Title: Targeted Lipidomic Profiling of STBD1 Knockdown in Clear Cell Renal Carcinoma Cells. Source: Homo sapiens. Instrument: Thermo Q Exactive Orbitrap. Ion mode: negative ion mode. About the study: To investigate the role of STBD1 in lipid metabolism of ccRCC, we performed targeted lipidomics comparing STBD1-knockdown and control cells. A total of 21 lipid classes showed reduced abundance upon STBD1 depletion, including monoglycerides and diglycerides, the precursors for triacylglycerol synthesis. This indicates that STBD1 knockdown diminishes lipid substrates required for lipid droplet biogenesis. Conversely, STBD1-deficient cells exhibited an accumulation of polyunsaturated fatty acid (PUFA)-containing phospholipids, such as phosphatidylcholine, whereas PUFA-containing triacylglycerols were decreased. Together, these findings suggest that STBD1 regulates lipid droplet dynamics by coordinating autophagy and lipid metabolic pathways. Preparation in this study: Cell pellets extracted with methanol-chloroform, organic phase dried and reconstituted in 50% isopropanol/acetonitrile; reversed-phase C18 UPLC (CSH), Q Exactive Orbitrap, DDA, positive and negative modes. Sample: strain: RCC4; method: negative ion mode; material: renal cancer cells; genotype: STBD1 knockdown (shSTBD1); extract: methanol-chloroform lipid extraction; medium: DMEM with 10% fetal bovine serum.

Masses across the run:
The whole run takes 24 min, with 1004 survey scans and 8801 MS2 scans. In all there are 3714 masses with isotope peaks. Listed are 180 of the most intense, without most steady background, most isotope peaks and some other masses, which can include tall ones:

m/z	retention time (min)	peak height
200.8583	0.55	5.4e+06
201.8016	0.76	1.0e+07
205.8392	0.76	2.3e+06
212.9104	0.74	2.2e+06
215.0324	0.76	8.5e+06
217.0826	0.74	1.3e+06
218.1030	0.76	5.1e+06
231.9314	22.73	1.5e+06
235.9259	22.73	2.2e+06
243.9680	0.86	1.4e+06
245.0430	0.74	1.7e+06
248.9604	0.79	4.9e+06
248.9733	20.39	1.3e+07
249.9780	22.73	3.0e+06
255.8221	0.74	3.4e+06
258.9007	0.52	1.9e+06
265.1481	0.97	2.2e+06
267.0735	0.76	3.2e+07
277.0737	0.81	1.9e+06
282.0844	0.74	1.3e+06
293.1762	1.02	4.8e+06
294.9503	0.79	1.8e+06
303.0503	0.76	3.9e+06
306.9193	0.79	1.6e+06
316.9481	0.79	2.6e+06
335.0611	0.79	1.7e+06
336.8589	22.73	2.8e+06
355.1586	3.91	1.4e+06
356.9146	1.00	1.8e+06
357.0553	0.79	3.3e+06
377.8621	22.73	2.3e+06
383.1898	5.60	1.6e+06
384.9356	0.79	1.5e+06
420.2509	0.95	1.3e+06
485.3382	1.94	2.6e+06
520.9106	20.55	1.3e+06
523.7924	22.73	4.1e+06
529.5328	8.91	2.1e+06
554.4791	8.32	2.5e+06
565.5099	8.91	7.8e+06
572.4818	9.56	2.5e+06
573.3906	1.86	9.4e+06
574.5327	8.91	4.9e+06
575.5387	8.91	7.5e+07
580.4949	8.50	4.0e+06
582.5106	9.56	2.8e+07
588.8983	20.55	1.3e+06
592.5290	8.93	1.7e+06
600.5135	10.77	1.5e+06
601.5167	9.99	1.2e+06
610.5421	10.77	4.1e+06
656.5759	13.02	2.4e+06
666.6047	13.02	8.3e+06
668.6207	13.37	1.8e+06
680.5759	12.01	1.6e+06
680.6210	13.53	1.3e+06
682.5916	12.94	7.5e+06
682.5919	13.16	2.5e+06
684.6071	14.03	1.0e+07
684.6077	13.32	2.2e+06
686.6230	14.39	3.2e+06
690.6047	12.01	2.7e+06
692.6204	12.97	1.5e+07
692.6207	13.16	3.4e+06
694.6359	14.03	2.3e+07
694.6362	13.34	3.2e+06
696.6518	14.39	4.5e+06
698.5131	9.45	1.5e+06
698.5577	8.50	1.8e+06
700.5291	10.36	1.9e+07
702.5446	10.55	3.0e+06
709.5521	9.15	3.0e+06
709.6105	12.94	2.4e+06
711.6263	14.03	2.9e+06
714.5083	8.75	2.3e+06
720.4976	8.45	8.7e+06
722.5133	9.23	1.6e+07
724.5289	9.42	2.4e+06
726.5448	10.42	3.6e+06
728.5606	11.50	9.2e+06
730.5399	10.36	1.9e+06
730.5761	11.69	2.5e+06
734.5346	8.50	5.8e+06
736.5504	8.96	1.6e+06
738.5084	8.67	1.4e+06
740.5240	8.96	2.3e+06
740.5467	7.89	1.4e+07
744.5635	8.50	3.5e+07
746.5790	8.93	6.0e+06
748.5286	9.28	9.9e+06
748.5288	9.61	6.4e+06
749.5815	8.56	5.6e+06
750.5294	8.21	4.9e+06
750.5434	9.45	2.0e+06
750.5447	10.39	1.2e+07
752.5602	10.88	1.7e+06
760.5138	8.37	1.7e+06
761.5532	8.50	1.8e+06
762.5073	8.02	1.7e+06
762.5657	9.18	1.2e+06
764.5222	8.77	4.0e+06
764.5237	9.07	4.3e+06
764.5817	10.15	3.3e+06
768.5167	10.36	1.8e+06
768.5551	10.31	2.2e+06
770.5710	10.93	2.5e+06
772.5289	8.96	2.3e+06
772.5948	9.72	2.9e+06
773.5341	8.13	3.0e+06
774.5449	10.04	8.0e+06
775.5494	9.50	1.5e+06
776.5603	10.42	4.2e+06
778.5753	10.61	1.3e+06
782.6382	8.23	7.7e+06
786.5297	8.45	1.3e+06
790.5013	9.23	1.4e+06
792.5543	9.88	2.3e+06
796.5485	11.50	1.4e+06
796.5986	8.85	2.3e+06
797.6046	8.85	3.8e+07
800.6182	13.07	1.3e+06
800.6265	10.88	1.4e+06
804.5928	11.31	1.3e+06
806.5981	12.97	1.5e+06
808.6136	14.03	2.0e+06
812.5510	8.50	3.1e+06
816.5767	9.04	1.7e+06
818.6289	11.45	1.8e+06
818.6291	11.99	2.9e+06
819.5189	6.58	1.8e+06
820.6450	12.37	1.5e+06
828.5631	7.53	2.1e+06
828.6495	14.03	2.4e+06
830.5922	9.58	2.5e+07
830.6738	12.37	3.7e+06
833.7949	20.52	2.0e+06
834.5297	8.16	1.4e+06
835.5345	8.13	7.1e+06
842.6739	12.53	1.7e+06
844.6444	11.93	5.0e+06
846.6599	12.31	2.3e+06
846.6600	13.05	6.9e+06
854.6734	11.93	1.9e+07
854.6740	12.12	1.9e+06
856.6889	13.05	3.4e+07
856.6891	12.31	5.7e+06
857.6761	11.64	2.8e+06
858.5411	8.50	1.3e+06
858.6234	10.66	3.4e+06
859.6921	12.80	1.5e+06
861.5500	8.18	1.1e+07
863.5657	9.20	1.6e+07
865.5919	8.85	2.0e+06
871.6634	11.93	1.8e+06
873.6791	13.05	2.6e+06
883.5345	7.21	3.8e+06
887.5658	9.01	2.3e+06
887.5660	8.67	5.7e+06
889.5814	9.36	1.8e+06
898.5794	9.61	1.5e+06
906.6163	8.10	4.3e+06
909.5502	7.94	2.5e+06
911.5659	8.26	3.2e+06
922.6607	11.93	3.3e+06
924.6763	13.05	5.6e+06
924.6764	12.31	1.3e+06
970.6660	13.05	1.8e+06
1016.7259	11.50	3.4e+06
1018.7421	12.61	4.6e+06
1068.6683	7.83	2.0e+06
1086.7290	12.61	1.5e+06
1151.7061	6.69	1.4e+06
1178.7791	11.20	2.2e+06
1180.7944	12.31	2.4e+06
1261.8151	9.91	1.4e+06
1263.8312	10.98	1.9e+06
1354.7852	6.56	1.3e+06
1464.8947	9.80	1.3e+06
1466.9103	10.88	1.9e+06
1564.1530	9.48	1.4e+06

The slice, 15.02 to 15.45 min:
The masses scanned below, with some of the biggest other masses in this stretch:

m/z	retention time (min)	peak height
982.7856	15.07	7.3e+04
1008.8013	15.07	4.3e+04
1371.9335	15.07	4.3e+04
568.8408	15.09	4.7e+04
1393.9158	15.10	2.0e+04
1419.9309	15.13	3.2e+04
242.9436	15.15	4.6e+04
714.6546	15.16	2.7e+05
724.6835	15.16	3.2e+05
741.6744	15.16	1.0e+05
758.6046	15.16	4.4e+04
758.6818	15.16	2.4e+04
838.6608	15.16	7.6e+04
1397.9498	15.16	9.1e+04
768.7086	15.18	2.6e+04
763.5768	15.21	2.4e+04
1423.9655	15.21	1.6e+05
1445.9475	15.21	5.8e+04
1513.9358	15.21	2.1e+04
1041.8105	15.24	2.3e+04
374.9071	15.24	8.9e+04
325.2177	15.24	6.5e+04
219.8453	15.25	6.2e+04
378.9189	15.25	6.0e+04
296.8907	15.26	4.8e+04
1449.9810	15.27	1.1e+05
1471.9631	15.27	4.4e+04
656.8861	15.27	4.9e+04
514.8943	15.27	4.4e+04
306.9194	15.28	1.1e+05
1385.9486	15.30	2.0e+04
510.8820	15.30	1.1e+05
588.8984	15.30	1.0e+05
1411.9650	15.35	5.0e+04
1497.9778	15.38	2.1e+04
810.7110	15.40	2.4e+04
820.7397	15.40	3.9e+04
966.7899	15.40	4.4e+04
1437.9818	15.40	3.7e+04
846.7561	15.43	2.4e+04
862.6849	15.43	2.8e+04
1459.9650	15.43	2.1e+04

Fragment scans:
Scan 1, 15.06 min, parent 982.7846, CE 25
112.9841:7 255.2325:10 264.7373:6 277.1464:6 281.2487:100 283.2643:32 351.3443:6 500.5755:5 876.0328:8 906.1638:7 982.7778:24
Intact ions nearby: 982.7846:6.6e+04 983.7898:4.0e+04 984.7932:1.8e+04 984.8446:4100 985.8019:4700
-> Ion C57H109NO9P-, likely [M-H]- of C57H110NO9P; structure open. This scan alone may not settle the call. Confidence 0.73.
Annotated peaks:
255.2325 C16H31O2-
281.2487 C18H33O2-
283.2643 C18H35O2-
982.7778 precursor

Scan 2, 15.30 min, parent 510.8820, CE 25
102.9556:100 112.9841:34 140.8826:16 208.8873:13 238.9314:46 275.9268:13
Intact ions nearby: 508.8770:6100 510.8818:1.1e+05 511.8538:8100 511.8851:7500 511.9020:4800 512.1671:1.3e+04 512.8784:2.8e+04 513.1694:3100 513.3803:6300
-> Reads as inorganic or metal-containing ion. Confidence 0.80.

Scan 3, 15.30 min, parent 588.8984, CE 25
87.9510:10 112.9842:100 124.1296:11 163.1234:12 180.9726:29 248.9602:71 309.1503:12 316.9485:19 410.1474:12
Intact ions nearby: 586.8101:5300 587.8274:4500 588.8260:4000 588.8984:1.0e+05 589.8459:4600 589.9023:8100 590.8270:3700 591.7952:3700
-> Reads as inorganic or metal-containing ion. Confidence 0.80.

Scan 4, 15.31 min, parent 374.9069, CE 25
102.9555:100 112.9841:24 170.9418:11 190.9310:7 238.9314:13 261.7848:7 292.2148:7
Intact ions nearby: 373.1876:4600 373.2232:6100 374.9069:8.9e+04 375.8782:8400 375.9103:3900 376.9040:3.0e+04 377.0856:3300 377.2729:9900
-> Reads as salt cluster ion (C5H5O10ClNa5-). Confidence 0.97.

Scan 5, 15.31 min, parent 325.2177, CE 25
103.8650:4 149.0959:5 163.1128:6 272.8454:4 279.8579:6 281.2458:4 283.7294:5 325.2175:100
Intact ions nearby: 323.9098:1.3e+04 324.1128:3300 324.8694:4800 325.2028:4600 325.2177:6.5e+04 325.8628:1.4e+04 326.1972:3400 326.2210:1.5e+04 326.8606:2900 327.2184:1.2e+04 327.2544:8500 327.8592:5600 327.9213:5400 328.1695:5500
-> The ion is C22H29O2-. This scan alone may not settle the call.

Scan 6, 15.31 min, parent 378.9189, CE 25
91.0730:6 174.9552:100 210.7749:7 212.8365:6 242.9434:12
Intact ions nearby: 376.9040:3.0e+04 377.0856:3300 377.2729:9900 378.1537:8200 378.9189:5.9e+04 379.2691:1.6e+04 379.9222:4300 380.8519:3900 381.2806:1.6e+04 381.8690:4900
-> Reads as inorganic or metal-containing ion. Confidence 0.65.

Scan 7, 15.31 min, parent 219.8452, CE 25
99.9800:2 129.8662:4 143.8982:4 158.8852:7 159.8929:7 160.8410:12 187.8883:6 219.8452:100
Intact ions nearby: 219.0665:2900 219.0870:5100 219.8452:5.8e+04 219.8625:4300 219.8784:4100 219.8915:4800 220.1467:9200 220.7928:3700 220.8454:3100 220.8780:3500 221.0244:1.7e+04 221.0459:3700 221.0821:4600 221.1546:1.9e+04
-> Reads as inorganic or metal-containing ion. Confidence 0.80.

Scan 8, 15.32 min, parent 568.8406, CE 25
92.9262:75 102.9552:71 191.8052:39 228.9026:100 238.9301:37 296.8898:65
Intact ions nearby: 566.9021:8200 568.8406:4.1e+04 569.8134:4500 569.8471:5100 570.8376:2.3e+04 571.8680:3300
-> Reads as inorganic or metal-containing ion. Confidence 0.80.

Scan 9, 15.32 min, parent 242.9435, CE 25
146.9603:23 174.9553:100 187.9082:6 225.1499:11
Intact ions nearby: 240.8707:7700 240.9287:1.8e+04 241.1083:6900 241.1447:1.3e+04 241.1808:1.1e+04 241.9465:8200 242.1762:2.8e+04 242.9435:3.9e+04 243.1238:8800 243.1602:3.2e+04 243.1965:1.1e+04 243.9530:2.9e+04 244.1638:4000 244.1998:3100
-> Reads as inorganic or metal-containing ion. This scan alone may not settle the call. Confidence 0.78. The spectrum may be mixed.

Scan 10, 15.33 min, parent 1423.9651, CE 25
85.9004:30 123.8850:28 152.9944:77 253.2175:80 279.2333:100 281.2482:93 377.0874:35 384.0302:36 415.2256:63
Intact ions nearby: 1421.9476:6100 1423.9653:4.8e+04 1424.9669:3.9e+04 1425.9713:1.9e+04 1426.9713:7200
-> Ion formula probably C79H141O17P2-. This scan alone may not settle the call. Confidence 0.74.
Annotated peaks:
253.2175 C16H29O2-
279.2333 C18H31O2-
281.2482 C18H33O2-
415.2256 C21H36O6P-

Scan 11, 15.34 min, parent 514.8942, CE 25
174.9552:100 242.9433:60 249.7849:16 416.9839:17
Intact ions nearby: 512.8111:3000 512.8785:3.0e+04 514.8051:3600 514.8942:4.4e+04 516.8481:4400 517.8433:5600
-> Reads as inorganic or metal-containing ion. Confidence 0.65.

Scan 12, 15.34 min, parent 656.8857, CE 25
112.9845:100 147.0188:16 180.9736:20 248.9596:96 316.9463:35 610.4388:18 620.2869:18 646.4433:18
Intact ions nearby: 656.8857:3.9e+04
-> Reads as inorganic or metal-containing ion. Confidence 0.80.

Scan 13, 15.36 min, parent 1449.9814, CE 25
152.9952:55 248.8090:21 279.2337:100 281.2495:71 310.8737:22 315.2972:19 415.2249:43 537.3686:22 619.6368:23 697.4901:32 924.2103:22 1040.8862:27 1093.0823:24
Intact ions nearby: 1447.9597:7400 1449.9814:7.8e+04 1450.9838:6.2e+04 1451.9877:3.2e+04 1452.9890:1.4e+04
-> Ion formula probably C81H143O17P2-. This scan alone may not settle the call. Confidence 0.70.
Annotated peaks:
152.9952 C3H6O5P-
279.2337 C18H31O2-
281.2495 C18H33O2-
415.2249 C21H36O6P-

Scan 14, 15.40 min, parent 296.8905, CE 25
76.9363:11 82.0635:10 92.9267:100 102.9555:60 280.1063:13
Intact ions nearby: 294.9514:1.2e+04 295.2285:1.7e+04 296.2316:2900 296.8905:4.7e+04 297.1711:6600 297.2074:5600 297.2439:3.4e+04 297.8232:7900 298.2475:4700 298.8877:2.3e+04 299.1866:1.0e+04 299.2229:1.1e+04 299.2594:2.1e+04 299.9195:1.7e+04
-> Reads as inorganic or metal-containing ion. Confidence 0.65.

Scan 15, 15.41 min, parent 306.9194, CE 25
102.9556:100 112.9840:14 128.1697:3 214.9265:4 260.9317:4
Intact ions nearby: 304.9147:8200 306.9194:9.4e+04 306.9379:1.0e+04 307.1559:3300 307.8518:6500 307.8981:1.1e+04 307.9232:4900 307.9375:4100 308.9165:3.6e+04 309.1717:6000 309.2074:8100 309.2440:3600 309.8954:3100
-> Reads as inorganic or metal-containing ion. Confidence 0.80.

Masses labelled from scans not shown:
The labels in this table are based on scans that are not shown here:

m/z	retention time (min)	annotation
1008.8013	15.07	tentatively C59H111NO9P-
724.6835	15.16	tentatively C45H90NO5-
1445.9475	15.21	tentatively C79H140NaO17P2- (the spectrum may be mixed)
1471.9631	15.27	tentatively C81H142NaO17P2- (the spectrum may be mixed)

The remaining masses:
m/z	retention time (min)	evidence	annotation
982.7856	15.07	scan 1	probably C57H110NO9P [M-H]-
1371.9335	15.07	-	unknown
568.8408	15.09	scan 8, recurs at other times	probably an inorganic or metal-containing ion (perhaps background, or a peak's tail)
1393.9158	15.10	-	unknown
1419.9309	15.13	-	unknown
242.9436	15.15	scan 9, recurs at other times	probably an inorganic or metal-containing ion (perhaps background, or a peak's tail)
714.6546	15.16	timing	probably [M+Cl]- of the molecule that gives 724.6835 (tentatively C44H89NO3)
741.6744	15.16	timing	probably [M+NO3]- of the molecule that gives 724.6835 (tentatively C44H89NO3)
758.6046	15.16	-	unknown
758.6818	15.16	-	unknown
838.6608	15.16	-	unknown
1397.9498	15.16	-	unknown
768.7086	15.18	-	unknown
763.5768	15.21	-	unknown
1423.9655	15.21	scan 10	tentatively C79H141O17P2-
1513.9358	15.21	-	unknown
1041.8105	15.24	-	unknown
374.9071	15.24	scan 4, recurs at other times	probably a salt cluster ion (perhaps background, or a peak's tail)
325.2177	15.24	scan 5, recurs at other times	probably C22H29O2- (perhaps background, or a peak's tail)
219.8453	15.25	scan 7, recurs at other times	probably an inorganic or metal-containing ion (perhaps background, or a peak's tail)
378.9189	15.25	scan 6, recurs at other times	probably an inorganic or metal-containing ion (perhaps background, or a peak's tail)
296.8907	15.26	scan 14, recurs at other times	probably an inorganic or metal-containing ion (perhaps background, or a peak's tail)
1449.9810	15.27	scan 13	tentatively C81H143O17P2-
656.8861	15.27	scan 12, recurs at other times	probably an inorganic or metal-containing ion (perhaps background, or a peak's tail)
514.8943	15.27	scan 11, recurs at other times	probably an inorganic or metal-containing ion (perhaps background, or a peak's tail)
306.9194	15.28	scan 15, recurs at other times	probably an inorganic or metal-containing ion (perhaps background, or a peak's tail)
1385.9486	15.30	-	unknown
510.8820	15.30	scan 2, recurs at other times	probably an inorganic or metal-containing ion (perhaps background, or a peak's tail)
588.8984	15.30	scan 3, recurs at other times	probably an inorganic or metal-containing ion (perhaps background, or a peak's tail)
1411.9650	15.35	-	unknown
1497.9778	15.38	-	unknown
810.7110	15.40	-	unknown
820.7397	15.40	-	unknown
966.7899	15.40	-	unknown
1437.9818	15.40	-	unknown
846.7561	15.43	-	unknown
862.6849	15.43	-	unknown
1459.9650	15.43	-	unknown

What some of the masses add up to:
- At 15.16 min, 3 masses probably come from one molecule, C44H89NO3: 724.6835 [M+HCOO]-, 714.6546 [M+Cl]- and 741.6744 [M+NO3]-.